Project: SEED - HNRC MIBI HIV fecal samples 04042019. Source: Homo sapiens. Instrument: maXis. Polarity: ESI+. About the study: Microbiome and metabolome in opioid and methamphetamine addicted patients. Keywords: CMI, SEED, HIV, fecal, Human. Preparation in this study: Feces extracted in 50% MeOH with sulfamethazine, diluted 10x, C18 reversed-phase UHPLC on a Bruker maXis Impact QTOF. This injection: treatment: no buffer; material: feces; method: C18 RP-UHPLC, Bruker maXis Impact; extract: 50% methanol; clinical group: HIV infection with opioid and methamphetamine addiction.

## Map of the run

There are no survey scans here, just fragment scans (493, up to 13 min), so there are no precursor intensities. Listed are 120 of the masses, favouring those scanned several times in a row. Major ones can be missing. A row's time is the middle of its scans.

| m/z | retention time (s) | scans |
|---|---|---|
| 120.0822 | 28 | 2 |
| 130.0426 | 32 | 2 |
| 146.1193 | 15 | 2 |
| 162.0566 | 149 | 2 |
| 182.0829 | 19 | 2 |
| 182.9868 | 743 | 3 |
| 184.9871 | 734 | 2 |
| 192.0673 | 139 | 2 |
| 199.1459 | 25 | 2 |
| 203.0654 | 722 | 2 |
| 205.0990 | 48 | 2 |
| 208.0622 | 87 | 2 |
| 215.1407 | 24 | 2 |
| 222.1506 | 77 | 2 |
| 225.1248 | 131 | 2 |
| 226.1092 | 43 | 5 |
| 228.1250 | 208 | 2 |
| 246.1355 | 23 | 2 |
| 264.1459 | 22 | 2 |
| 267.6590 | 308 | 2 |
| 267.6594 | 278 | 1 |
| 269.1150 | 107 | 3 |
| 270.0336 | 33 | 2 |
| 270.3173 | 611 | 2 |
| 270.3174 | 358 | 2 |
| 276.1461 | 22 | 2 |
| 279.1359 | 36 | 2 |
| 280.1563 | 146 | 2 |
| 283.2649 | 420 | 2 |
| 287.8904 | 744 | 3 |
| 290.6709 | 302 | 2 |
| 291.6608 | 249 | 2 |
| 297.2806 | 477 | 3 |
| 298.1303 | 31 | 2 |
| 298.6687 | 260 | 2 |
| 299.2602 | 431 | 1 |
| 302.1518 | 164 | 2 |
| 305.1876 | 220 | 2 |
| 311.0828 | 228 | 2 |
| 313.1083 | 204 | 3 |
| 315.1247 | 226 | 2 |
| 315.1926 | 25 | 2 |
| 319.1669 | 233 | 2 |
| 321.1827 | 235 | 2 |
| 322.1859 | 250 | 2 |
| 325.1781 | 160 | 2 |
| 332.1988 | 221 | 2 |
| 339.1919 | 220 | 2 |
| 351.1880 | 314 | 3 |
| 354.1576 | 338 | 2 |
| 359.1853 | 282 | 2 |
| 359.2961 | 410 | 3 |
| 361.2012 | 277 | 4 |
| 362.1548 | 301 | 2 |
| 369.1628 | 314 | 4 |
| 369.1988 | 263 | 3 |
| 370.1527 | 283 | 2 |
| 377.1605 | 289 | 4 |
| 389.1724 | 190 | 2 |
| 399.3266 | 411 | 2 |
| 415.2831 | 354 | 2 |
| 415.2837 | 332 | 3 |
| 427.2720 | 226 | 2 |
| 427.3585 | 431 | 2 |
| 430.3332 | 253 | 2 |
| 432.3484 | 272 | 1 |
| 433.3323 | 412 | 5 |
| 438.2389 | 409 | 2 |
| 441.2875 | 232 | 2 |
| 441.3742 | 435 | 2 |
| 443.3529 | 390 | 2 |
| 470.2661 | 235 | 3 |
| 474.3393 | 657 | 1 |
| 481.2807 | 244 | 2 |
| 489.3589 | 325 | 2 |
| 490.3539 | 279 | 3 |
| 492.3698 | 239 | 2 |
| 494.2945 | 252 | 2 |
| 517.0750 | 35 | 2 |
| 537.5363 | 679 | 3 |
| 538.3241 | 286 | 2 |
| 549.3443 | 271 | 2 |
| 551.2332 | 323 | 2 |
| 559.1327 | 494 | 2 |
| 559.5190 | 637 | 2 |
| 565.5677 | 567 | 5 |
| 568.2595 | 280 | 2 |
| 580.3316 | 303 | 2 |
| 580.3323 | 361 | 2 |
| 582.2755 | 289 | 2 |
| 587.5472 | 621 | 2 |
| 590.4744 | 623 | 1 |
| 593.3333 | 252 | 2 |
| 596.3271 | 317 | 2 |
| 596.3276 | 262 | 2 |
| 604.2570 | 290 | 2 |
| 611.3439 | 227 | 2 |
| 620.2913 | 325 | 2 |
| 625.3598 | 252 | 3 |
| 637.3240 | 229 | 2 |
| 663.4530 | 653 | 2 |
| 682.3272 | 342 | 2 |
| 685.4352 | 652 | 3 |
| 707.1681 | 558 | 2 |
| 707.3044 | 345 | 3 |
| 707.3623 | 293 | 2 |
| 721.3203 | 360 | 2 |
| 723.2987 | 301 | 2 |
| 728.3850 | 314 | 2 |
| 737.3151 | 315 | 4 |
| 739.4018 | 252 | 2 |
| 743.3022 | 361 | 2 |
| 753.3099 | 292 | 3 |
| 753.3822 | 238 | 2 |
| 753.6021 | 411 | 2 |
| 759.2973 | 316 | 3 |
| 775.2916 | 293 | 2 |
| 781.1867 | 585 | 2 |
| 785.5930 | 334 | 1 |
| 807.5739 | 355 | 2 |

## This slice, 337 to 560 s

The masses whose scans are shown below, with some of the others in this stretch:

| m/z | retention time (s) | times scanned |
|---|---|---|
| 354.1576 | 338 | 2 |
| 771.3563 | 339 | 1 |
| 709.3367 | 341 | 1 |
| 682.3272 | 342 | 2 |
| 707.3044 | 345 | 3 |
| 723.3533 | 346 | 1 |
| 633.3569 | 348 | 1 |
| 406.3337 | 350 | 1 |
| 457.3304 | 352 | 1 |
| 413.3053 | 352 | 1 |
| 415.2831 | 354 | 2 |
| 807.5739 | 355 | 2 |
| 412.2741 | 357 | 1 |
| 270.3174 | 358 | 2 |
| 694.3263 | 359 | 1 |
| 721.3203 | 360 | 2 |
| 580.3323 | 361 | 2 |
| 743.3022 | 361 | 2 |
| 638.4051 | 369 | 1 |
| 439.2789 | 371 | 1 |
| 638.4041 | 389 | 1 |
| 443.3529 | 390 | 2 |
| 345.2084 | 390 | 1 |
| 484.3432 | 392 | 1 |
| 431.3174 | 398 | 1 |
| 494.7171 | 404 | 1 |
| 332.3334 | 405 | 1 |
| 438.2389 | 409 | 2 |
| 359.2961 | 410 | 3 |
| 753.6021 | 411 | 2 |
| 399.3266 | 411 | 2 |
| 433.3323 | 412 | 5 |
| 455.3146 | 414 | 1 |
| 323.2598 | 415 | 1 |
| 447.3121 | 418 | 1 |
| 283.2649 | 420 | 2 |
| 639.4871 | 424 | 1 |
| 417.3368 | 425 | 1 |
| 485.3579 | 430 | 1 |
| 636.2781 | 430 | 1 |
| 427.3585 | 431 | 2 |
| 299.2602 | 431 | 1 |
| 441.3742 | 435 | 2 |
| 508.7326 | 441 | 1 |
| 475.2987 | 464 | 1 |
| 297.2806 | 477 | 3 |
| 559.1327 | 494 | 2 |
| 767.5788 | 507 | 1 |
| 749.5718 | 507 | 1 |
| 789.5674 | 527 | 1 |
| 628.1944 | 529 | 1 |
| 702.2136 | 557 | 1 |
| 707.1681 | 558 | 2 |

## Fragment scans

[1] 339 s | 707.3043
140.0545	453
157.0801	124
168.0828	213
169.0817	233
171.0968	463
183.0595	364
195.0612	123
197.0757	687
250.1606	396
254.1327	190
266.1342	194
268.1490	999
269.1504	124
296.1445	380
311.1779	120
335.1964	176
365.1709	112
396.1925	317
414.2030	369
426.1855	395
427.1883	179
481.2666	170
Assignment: Likely formula C36H46N6O5S2 ([M+H]+, ion C36H47N6O5S2+). Estimated probability 0.97. Likely class: Carboxylic acids and derivatives.
Possible structures for C36H46N6O5S2 [M+H]+ (probability): CC(C)c1nc(CNC(=O)NC(C(=O)NC(Cc2ccccc2)CC(O)C(Cc2ccccc2)NC(=O)OCc2cncs2)C(C)C)cs1: 0.26 | CC(C)c1nc(CN(C)C(=O)NC(C(=O)NC(Cc2ccccc2)CC(O)C(Cc2ccccc2)NC(=O)Oc2cncs2)C(C)C)cs1 (in silico): 0.04 | CC(C)c1nc(CNC(=O)NC(C(=O)NC(Cc2ccccc2)C(O)CC(Cc2ccccc2)NC(=O)OCc2cncs2)C(C)C)cs1 (in silico): 0.03 | other: 0.67
Annotated peaks: 197.0757 C9H13N2OS+ | 195.0612 C9H11N2OS+ | 183.0595 C8H11N2OS+ | 171.0968 C8H15N2S+ | 157.0801 C7H13N2S+ | 140.0545 C7H10NS+

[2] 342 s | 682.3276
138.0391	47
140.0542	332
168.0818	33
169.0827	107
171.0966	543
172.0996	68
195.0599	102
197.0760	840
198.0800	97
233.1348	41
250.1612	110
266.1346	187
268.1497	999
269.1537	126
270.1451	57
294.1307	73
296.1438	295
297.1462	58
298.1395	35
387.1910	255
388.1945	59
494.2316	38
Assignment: Likely formula C35H47N5O7S ([M+H]+, ion C35H48N5O7S+). Estimated probability 0.92.
Possible structures for C35H47N5O7S [M+H]+ (probability): CC(C)c1nc(CN(C)C(=O)NC(C(=O)NC(Cc2ccccc2)CC(O)C(Cc2ccccc2)NC(=O)OCC(=O)O)C(C)C)cs1 (in silico): 0.19 | CC(C)c1nc(CN(C)C(=O)NC(C(=O)NC(Cc2ccccc2)C(O)CC(Cc2ccccc2)NC(=O)OCC(=O)O)C(C)C)cs1 (in silico): 0.04 | other: 0.77
Annotated peaks: 197.0760 C9H13N2OS+ | 195.0599 C9H11N2OS+ | 171.0966 C8H15N2S+ | 140.0542 C7H10NS+ | 138.0391 C7H8NS+

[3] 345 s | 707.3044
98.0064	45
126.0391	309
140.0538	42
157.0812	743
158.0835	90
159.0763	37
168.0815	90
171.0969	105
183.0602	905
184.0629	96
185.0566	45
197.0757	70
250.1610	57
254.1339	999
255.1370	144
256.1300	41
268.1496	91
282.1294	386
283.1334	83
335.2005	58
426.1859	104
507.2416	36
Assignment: Likely formula C36H46N6O5S2 ([M+H]+, ion C36H47N6O5S2+). Estimated probability 0.88. Likely class: Carboxylic acids and derivatives. A better scan would help confirm this.
Possible structures for C36H46N6O5S2 [M+H]+ (probability): CC(C)c1nc(CNC(=O)NC(C(=O)NC(Cc2ccccc2)CC(O)C(Cc2ccccc2)NC(=O)OCc2cncs2)C(C)C)cs1: 0.21 | CC(C)c1nc(CN(C)C(=O)NC(C(=O)NC(Cc2ccccc2)CC(O)C(Cc2ccccc2)NC(=O)Oc2cncs2)C(C)C)cs1 (in silico): 0.03 | CC(C)c1nc(CNC(=O)NC(C(=O)NC(Cc2ccccc2)C(O)CC(Cc2ccccc2)NC(=O)OCc2cncs2)C(C)C)cs1 (in silico): 0.03 | other: 0.73
Annotated peaks: 197.0757 C9H13N2OS+ | 183.0602 C8H11N2OS+ | 171.0969 C8H15N2S+ | 157.0812 C7H13N2S+ | 140.0538 C7H10NS+ | 98.0064 C4H4NS+

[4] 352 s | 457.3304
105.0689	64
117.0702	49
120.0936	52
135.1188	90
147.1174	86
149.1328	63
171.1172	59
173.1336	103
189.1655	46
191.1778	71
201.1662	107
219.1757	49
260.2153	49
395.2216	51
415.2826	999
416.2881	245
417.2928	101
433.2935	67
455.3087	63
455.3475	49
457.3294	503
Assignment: Tentative composition C27H46NaO4+. A better scan would help confirm this. Estimated probability 0.70.
Annotated peaks: 457.3294 precursor | 415.2826 C24H40NaO4+ (C3H6 lost) | 201.1662 C15H21+ | 135.1188 C10H15+

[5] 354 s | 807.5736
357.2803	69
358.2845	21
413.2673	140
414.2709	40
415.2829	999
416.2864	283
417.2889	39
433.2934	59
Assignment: The ion is C48H80NaO8+. Estimated probability 1.00. Likely class: Steroids and steroid derivatives.
Annotated peaks: 415.2829 C24H40NaO4+ | 413.2673 C24H38NaO4+

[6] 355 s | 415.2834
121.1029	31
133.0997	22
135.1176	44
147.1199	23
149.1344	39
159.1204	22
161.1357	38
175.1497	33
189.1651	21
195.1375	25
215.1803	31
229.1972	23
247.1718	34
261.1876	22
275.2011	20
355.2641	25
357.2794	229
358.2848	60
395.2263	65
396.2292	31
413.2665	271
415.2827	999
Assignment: The ion is C24H40NaO4+. Estimated probability 1.00.
Annotated peaks: 415.2827 precursor | 355.2641 C22H36NaO2+ (C2H4O2 lost) | 195.1375 C10H20NaO2+ | 175.1497 C13H19+ | 161.1357 C12H17+ | 149.1344 C11H17+ | 147.1199 C11H15+ | 121.1029 C9H13+

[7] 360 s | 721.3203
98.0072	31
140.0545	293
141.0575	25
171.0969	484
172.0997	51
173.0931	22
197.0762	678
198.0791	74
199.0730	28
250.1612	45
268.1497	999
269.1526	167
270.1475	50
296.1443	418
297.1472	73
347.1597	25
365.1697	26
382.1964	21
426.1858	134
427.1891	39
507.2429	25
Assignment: [M+H]+ of Ritonavir (C37H48N6O5S2); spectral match. CC(C)c1nc(CN(C)C(=O)NC(C(=O)NC(Cc2ccccc2)CC(O)C(Cc2ccccc2)NC(=O)OCc2cncs2)C(C)C)cs1.
Annotated peaks: 197.0762 C9H13N2OS+ | 171.0969 C8H15N2S+ | 140.0545 C7H10NS+

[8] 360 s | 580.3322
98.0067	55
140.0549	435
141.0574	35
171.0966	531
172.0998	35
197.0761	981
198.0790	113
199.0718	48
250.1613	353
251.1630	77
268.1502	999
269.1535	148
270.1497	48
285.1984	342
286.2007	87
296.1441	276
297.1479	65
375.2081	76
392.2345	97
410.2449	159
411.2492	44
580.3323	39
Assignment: Tentatively CC(C)c1nc(CN(C)C(=O)NC(C(=O)NC(Cc2ccccc2)CC(O)C(N)Cc2ccccc2)C(C)C)cs1 or a related isomer (C32H45N5O3S, [M+H]+). Estimated probability 0.52. Likely class: Carboxylic acids and derivatives.
Possible structures for C32H45N5O3S [M+H]+ (probability): CC(C)c1nc(CN(C)C(=O)NC(C(=O)NC(Cc2ccccc2)CC(O)C(N)Cc2ccccc2)C(C)C)cs1: 0.46 | other: 0.54
Annotated peaks: 580.3323 precursor | 392.2345 C24H30N3O2+ | 375.2081 C24H27N2O2+ | 270.1497 C17H20NO2+ | 197.0761 C9H13N2OS+ | 171.0966 C8H15N2S+ | 140.0549 C7H10NS+ | 98.0067 C4H4NS+

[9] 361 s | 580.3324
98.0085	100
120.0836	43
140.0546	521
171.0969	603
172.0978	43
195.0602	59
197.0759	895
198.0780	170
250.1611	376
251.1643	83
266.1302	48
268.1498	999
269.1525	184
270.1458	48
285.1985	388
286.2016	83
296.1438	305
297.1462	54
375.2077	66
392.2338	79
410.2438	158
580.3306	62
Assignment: Tentatively CC(C)c1nc(CN(C)C(=O)NC(C(=O)NC(Cc2ccccc2)CC(O)C(N)Cc2ccccc2)C(C)C)cs1 or a related isomer (C32H45N5O3S, [M+H]+). Estimated probability 0.52.
Possible structures for C32H45N5O3S [M+H]+ (probability): CC(C)c1nc(CN(C)C(=O)NC(C(=O)NC(Cc2ccccc2)CC(O)C(N)Cc2ccccc2)C(C)C)cs1: 0.46 | other: 0.54
Annotated peaks: 580.3306 precursor | 375.2077 C24H27N2O2+ | 285.1985 C18H25N2O+ | 197.0759 C9H13N2OS+ | 195.0602 C9H11N2OS+ | 171.0969 C8H15N2S+ | 140.0546 C7H10NS+ | 98.0085 C4H4NS+

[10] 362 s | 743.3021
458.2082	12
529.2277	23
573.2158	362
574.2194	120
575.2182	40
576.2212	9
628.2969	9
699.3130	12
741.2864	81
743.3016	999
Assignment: Comes out with scan 7, and the two masses fit one molecule, C37H48N6O5S2, as [M+H]+ there and [M+Na]+ here. C37H48N6O5S2, seen as [M+Na]+. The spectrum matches Ritonavir, CC(C)c1nc(CN(C)C(=O)NC(C(=O)NC(Cc2ccccc2)CC(O)C(Cc2ccccc2)NC(=O)OCc2cncs2)C(C)C)cs1 (MSI level 2). Isomers are not excluded.

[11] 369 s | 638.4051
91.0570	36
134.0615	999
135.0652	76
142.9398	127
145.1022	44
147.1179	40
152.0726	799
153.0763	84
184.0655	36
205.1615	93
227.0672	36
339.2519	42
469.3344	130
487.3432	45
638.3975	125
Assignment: Likely formula C38H55NO7 ([M+H]+, ion C38H56NO7+). Estimated probability 0.95. Likely class: Prenol lipids.
Possible structures for C38H55NO7 [M+H]+ (probability): CNc1ccccc1C(=O)OC1CC2(C)C(O)CC3(C)C(C(=O)CC4C5(C)CCC(O)C(C)(CO)C5CCC43C)C2CC1(C)C=O: 0.44 | CNc1ccccc1C(=O)OC1CC2(C)C(O)CC3(C)C4(C)CCC5C(C)(CO)C(O)CCC5(C)C4CC4OC43C2CC1(C)C=O: 0.18 | other: 0.38
Annotated peaks: 469.3344 C30H45O4+ | 205.1615 C14H21O+ | 152.0726 C8H10NO2+ | 147.1179 C11H15+ | 145.1022 C11H13+ | 134.0615 C8H8NO+

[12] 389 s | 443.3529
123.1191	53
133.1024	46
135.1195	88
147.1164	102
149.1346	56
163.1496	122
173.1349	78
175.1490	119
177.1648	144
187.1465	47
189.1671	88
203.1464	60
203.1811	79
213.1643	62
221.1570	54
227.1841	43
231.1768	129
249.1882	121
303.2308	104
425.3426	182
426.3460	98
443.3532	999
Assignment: The ion is C29H47O3+. Estimated probability 0.97.
Annotated peaks: 443.3532 precursor | 425.3426 C29H45O2+ (H2O lost) | 249.1882 C16H25O2+ | 231.1768 C16H23O+ | 227.1841 C17H23+ | 221.1570 C14H21O2+ | 213.1643 C16H21+ | 203.1811 C15H23+ | 203.1464 C14H19O+ | 189.1671 C14H21+ | 177.1648 C13H21+ | 175.1490 C13H19+ | 173.1349 C13H17+ | 163.1496 C12H19+ | 149.1346 C11H17+ | 135.1195 C10H15+ | 133.1024 C10H13+ | 123.1191 C9H15+

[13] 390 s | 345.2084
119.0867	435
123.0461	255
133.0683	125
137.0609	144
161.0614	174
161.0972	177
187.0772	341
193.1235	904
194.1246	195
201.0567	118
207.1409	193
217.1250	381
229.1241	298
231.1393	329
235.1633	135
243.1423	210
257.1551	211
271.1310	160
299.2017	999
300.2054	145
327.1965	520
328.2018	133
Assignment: [M+H]+ of C21H28O4. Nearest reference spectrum 11-Nor-9-carboxy-.DELTA.9-THC, CCCCCc1cc(O)c2c(c1)OC(C)(C)C1CCC(C(=O)O)=CC21; the fit is partial, so an isomer is as likely. Compound class: Benzopyrans.
Annotated peaks: 327.1965 C21H27O3+ (H2O lost) | 299.2017 C20H27O2+ (CH2O2 lost) | 257.1551 C17H21O2+ (C4H8O2 lost) | 231.1393 C15H19O2+ | 229.1241 C15H17O2+ | 217.1250 C14H17O2+ | 193.1235 C12H17O2+ | 187.0772 C12H11O2+ | 161.0972 C11H13O+ | 123.0461 C7H7O2+ | 119.0867 C9H11+

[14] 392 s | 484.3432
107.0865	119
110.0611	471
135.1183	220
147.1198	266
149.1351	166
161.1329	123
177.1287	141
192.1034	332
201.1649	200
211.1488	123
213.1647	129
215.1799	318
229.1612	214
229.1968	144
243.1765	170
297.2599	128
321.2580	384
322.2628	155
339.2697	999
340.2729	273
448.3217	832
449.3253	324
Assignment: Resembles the [M+H]+ spectrum of Phe-DCA (CC(CCC(=O)NC(Cc1ccccc1)C(=O)O)C1CCC2C3CCC4CC(O)CCC4(C)C3CC(O)C12C, m/z 540.3684); the precursor differs by -C3H4O. So [M+H]+ of C30H45NO4. The formula is firmer than the structure.
Annotated peaks: 448.3217 C30H42NO2+ (2 H2O lost) | 339.2697 C24H35O+ | 321.2580 C24H33+ | 243.1765 C17H23O+ | 229.1968 C17H25+ | 229.1612 C16H21O+ | 215.1799 C16H23+ | 213.1647 C16H21+ | 211.1488 C16H19+ | 201.1649 C15H21+ | 192.1034 C11H14NO2+ | 177.1287 C12H17O+ | 161.1329 C12H17+ | 149.1351 C11H17+ | 147.1198 C11H15+ | 135.1183 C10H15+ | 110.0611 C6H8NO+ | 107.0865 C8H11+

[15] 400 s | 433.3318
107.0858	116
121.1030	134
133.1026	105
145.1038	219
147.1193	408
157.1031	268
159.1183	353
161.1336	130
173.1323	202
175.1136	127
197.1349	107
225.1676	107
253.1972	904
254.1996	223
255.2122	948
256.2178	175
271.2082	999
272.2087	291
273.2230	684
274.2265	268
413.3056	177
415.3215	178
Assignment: Likely formula C27H46O5 ([M+H-H2O]+, ion C27H45O4+). A better scan would help confirm this. Estimated probability 0.75.
Annotated peaks: 415.3215 C27H43O3+ (H2O lost) | 273.2230 C19H29O+ | 271.2082 C19H27O+ | 255.2122 C19H27+ | 225.1676 C17H21+ | 197.1349 C15H17+ | 175.1136 C12H15O+ | 173.1323 C13H17+ | 161.1336 C12H17+ | 159.1183 C12H15+ | 157.1031 C12H13+ | 147.1193 C11H15+ | 145.1038 C11H13+ | 133.1026 C10H13+ | 121.1030 C9H13+ | 107.0858 C8H11+

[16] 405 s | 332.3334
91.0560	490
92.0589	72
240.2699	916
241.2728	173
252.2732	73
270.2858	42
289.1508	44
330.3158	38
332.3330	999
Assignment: [M]+ of C23H42N: Benzyl-dimethyl-tetradecylammonium, CCCCCCCCCCCCCC[N+](C)(C)Cc1ccccc1, or an isomer much like it. Estimated probability 0.96. Likely class: Benzene and substituted derivatives.
Annotated peaks: 332.3330 precursor | 252.2732 C17H34N+ (C6H8 lost) | 240.2699 C16H34N+ (C7H8 lost) | 91.0560 C7H7+

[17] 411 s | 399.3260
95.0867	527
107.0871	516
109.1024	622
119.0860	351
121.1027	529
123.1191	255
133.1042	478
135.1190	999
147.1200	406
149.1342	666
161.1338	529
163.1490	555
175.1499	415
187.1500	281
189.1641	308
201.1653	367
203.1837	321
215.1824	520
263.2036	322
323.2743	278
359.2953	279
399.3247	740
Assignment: The ion is C27H43O2+. Estimated probability 1.00. Likely class: Steroids and steroid derivatives.
Annotated peaks: 359.2953 C24H39O2+ (C3H4 lost) | 323.2743 C24H35+ (C3H8O2 lost) | 263.2036 C17H27O2+ | 215.1824 C16H23+ | 203.1837 C15H23+ | 201.1653 C15H21+ | 189.1641 C14H21+ | 187.1500 C14H19+ | 175.1499 C13H19+ | 163.1490 C12H19+ | 161.1338 C12H17+ | 149.1342 C11H17+ | 147.1200 C11H15+ | 135.1190 C10H15+ | 133.1042 C10H13+ | 123.1191 C9H15+ | 121.1027 C9H13+ | 119.0860 C9H11+ | 109.1024 C8H13+ | 107.0871 C8H11+ | 95.0867 C7H11+

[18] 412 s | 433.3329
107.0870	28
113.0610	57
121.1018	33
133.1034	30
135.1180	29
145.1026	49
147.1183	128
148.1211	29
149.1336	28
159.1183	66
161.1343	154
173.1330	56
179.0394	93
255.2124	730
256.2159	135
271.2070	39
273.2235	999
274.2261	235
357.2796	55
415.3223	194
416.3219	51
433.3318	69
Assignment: Tentatively Barbourgenin, CC1C2C(CC3C4CCC5CC(O)CCC5(C)C4CCC32C)OC12CCC(CO)CO2 or a related isomer (C27H44O4, [M+H]+). Estimated probability 0.50.
Annotated peaks: 433.3318 precursor | 415.3223 C27H43O3+ (H2O lost) | 357.2796 C24H37O2+ (C3H8O2 lost) | 273.2235 C19H29O+ | 255.2124 C19H27+ | 173.1330 C13H17+ | 161.1343 C12H17+ | 159.1183 C12H15+ | 147.1183 C11H15+ | 145.1026 C11H13+ | 113.0610 C6H9O2+

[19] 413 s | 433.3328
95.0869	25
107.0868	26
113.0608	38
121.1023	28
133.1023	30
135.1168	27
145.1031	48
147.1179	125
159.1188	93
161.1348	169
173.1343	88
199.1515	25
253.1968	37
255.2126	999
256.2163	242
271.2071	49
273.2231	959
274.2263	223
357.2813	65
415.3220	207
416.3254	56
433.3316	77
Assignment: Tentatively Barbourgenin, CC1C2C(CC3C4CCC5CC(O)CCC5(C)C4CCC32C)OC12CCC(CO)CO2 or a related isomer (C27H44O4, [M+H]+). Estimated probability 0.50.
Annotated peaks: 433.3316 precursor | 415.3220 C27H43O3+ (H2O lost) | 357.2813 C24H37O2+ (C3H8O2 lost) | 273.2231 C19H29O+ | 271.2071 C19H27O+ | 255.2126 C19H27+ | 173.1343 C13H17+ | 161.1348 C12H17+ | 159.1188 C12H15+ | 147.1179 C11H15+ | 145.1031 C11H13+

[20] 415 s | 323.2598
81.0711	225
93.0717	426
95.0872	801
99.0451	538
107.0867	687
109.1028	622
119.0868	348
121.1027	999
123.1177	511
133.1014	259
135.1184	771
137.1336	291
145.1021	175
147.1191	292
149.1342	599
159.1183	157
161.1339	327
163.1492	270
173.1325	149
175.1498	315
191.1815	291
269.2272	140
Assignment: The ion is C20H35O3+. Estimated probability 1.00.
Annotated peaks: 269.2272 C20H29+ (3 H2O lost) | 191.1815 C14H23+ | 175.1498 C13H19+ | 173.1325 C13H17+ | 163.1492 C12H19+ | 161.1339 C12H17+ | 159.1183 C12H15+ | 149.1342 C11H17+ | 147.1191 C11H15+ | 145.1021 C11H13+ | 137.1336 C10H17+ | 135.1184 C10H15+ | 133.1014 C10H13+ | 123.1177 C9H15+ | 121.1027 C9H13+ | 119.0868 C9H11+ | 109.1028 C8H13+ | 107.0867 C8H11+ | 99.0451 C5H7O2+ | 95.0872 C7H11+ | 93.0717 C7H9+ | 81.0711 C6H9+

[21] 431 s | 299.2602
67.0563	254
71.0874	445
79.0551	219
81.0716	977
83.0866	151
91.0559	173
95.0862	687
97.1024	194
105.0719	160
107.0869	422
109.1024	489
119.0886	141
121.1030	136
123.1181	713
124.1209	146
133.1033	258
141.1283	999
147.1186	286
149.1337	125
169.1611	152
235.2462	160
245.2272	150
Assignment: Tentatively 10-Oxooctadecanoic acid, CCCCCCCCC(=O)CCCCCCCCC(=O)O (C18H34O3, [M+H]+). Estimated probability 0.65. Likely class: Fatty Acyls.
Possible structures for C18H34O3 [M+H]+ (probability): 10-Oxooctadecanoic acid, CCCCCCCCC(=O)CCCCCCCCC(=O)O: 0.65 | other: 0.35
Annotated peaks: 245.2272 C18H29+ (3 H2O lost) | 235.2462 C17H31+ (CH2O2 + H2O lost) | 169.1611 C11H21O+ | 149.1337 C11H17+ | 147.1186 C11H15+ | 141.1283 C9H17O+ | 133.1033 C10H13+ | 123.1181 C9H15+ | 121.1030 C9H13+ | 109.1024 C8H13+ | 107.0869 C8H11+ | 105.0719 C8H9+ | 97.1024 C7H13+ | 95.0862 C7H11+ | 91.0559 C7H7+ | 83.0866 C6H11+ | 81.0716 C6H9+ | 79.0551 C6H7+ | 71.0874 C5H11+ | 67.0563 C5H7+

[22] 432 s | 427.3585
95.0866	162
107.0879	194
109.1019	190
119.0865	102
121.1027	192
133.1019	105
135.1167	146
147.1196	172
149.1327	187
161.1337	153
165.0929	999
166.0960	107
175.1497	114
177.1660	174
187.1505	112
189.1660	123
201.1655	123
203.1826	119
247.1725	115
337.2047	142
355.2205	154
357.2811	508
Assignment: Tentative composition C29H47O2+. Estimated probability 0.82.
Annotated peaks: 357.2811 C24H37O2+ (C5H10 lost) | 247.1725 C16H23O2+ | 203.1826 C15H23+ | 201.1655 C15H21+ | 189.1660 C14H21+ | 187.1505 C14H19+ | 177.1660 C13H21+ | 175.1497 C13H19+ | 165.0929 C10H13O2+ | 161.1337 C12H17+ | 149.1327 C11H17+ | 147.1196 C11H15+ | 135.1167 C10H15+ | 133.1019 C10H13+ | 121.1027 C9H13+ | 119.0865 C9H11+ | 109.1019 C8H13+ | 107.0879 C8H11+ | 95.0866 C7H11+

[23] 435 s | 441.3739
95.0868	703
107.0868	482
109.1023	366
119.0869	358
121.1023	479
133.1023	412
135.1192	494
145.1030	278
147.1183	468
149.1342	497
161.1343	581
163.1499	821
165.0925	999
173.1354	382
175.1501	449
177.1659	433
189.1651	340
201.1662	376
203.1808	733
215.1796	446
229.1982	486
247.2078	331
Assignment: The ion is C30H49O2+. Estimated probability 1.00. Likely class: Prenol lipids.
Annotated peaks: 247.2078 C17H27O+ | 229.1982 C17H25+ | 215.1796 C16H23+ | 203.1808 C15H23+ | 201.1662 C15H21+ | 189.1651 C14H21+ | 177.1659 C13H21+ | 175.1501 C13H19+ | 173.1354 C13H17+ | 165.0925 C10H13O2+ | 163.1499 C12H19+ | 161.1343 C12H17+ | 149.1342 C11H17+ | 147.1183 C11H15+ | 145.1030 C11H13+ | 135.1192 C10H15+ | 133.1023 C10H13+ | 121.1023 C9H13+ | 119.0869 C9H11+ | 109.1023 C8H13+ | 107.0868 C8H11+ | 95.0868 C7H11+

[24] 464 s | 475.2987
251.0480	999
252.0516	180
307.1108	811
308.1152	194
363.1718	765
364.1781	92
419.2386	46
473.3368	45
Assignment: Likely formula C28H43O4P ([M+H]+, ion C28H44O4P+). Estimated probability 0.90. Likely class: Organic phosphoric acids and derivatives.
Annotated peaks: 419.2386 C24H36O4P+ (C4H8 lost) | 363.1718 C20H28O4P+ | 307.1108 C16H20O4P+ | 251.0480 C12H12O4P+

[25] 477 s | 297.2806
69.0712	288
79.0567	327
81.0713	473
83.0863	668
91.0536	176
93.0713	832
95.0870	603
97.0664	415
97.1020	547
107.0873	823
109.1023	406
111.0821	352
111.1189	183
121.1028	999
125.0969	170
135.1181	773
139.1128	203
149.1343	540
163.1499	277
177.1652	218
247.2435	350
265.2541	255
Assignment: A weak lead: FA 18:1 methyl ester, C19H36O2, [M+H]+. Estimated probability 0.55.
Annotated peaks: 265.2541 C18H33O+ (CH4O lost) | 247.2435 C18H31+ | 163.1499 C12H19+ | 149.1343 C11H17+ | 139.1128 C9H15O+ | 135.1181 C10H15+ | 125.0969 C8H13O+ | 121.1028 C9H13+ | 111.1189 C8H15+ | 111.0821 C7H11O+ | 109.1023 C8H13+ | 107.0873 C8H11+ | 97.1020 C7H13+ | 97.0664 C6H9O+ | 95.0870 C7H11+ | 93.0713 C7H9+ | 91.0536 C7H7+ | 83.0863 C6H11+ | 81.0713 C6H9+ | 79.0567 C6H7+ | 69.0712 C5H9+

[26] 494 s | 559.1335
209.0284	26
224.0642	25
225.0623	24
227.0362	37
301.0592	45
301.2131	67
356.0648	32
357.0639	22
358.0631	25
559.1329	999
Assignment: Likely siloxane background ion. A better scan would help confirm this. Estimated probability 0.92.

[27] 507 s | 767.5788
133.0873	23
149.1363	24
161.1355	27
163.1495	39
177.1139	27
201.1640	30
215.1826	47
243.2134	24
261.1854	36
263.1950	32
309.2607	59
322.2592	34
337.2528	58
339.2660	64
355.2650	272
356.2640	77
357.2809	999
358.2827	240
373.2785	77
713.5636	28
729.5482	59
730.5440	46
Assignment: Tentative composition C48H79O7+. A better scan would help confirm this. Estimated probability 0.79.
Possible structures for C48H78O7 [M+H]+ (probability): CC(CCC(=O)OC1CCC2(C)C(C1)CC(O)C1C2CCC2(C)C(C(C)CCC(=O)O)CCC12)C1CCC2C3C(O)CC4CC(O)CCC4(C)C3CCC12C: 0.08 | CC(CCC(=O)OC1CCC2(C)C(CCC3C2CC(O)C2(C)C(C(C)CCC(=O)O)CCC32)C1)C1CCC2C3CCC4CC(O)CCC4(C)C3CC(O)C12C: 0.06 | other: 0.86
Annotated peaks: 373.2785 C24H37O3+ | 357.2809 C24H37O2+ | 355.2650 C24H35O2+ | 337.2528 C24H33O+ | 309.2607 C23H33+ | 215.1826 C16H23+

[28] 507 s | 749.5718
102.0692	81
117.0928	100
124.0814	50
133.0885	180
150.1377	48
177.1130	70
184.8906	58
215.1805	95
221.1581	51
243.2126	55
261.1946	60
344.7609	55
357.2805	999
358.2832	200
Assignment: Tentative composition C48H77O6+. Estimated probability 0.51.
Annotated peaks: 357.2805 C24H37O2+ | 243.2126 C18H27+ | 221.1581 C14H21O2+ | 215.1805 C16H23+ | 117.0928 C6H13O2+

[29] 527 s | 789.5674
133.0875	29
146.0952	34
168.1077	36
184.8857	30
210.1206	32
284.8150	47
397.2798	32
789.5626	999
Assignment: Tentative composition C48H78NaO7+. A better scan would help confirm this.

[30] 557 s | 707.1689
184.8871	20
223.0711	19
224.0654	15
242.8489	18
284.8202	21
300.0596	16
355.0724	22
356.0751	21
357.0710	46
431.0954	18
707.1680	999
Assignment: Likely siloxane background ion. Estimated probability 0.95.

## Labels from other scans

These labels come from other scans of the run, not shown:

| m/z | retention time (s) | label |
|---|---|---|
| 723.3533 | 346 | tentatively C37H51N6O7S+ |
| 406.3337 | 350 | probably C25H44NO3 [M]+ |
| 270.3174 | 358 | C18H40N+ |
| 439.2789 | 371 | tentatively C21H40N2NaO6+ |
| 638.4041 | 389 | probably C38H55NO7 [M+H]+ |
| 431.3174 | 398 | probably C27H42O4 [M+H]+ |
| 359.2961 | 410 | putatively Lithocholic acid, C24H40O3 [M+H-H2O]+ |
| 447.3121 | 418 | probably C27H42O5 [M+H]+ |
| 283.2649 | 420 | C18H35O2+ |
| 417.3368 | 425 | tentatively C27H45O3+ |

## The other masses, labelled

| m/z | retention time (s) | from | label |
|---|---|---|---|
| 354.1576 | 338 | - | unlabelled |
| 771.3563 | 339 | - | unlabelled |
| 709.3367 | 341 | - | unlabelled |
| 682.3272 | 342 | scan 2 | probably C35H47N5O7S [M+H]+ |
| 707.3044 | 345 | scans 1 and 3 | probably C36H46N6O5S2 [M+H]+ |
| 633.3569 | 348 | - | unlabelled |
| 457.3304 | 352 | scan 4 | tentatively C27H46NaO4+ |
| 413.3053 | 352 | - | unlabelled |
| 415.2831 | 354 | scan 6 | C24H40NaO4+ |
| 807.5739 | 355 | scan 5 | C48H80NaO8+ |
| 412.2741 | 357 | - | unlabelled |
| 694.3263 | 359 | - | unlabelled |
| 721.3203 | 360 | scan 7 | putatively Ritonavir, C37H48N6O5S2 [M+H]+ |
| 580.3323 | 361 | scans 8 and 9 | tentatively CC(C)c1nc(CN(C)C(=O)NC(C(=O)NC(Cc2ccccc2)CC(O)C(N)Cc2ccccc2)C(C)C)cs1 or an isomer, C32H45N5O3S [M+H]+ |
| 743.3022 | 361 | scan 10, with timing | probably [M+Na]+ of the molecule that gives 721.3203 (putatively Ritonavir) |
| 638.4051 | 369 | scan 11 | probably C38H55NO7 [M+H]+ |
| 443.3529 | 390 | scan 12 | C29H47O3+ |
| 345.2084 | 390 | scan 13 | tentatively 11-Nor-9-carboxy-.DELTA.9-THC or an isomer, C21H28O4 [M+H]+ |
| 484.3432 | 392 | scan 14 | probably C30H45NO4 [M+H]+ |
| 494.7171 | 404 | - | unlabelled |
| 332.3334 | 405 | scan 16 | Benzyl-dimethyl-tetradecylammonium or an isomer, C23H42N [M]+, usually a lab contaminant |
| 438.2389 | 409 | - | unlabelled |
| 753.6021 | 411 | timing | probably [2M+H]+ of the molecule that gives 359.2961 (putatively Lithocholic acid) |
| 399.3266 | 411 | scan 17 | C27H43O2+ |
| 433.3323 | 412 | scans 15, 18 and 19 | tentatively Barbourgenin or an isomer, C27H44O4 [M+H]+ |
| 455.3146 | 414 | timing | probably [M+Na]+ of the molecule that gives 433.3323 (tentatively Barbourgenin or an isomer) |
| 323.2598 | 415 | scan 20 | C20H35O3+ |
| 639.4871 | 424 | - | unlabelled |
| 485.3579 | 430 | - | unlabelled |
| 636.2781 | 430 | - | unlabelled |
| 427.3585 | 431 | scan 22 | tentatively C29H47O2+ |
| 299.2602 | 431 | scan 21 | tentatively 10-Oxooctadecanoic acid, C18H34O3 [M+H]+ |
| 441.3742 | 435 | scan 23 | C30H49O2+ |
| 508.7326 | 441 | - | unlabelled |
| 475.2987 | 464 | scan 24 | probably C28H43O4P [M+H]+ |
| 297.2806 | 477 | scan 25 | tentatively FA 18:1 methyl ester, C19H36O2 [M+H]+ |
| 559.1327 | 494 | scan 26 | probably a siloxane background ion |
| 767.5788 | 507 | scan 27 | tentatively C48H79O7+ |
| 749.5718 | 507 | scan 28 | tentatively C48H77O6+ |
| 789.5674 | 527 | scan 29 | tentatively C48H78NaO7+ |
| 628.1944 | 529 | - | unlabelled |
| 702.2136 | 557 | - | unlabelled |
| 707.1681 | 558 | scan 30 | probably a siloxane background ion |

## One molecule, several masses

- At 360 s, 2 masses probably come from one molecule, putatively Ritonavir (C37H48N6O5S2): 721.3203 [M+H]+ and 743.3022 [M+Na]+.
- At 410 s, 2 masses probably come from one molecule, putatively Lithocholic acid (C24H40O3): 359.2961 [M+H-H2O]+ and 753.6021 [2M+H]+.
- At 412 s, 2 masses probably come from one molecule, tentatively Barbourgenin or an isomer (C27H44O4): 433.3323 [M+H]+ and 455.3146 [M+Na]+.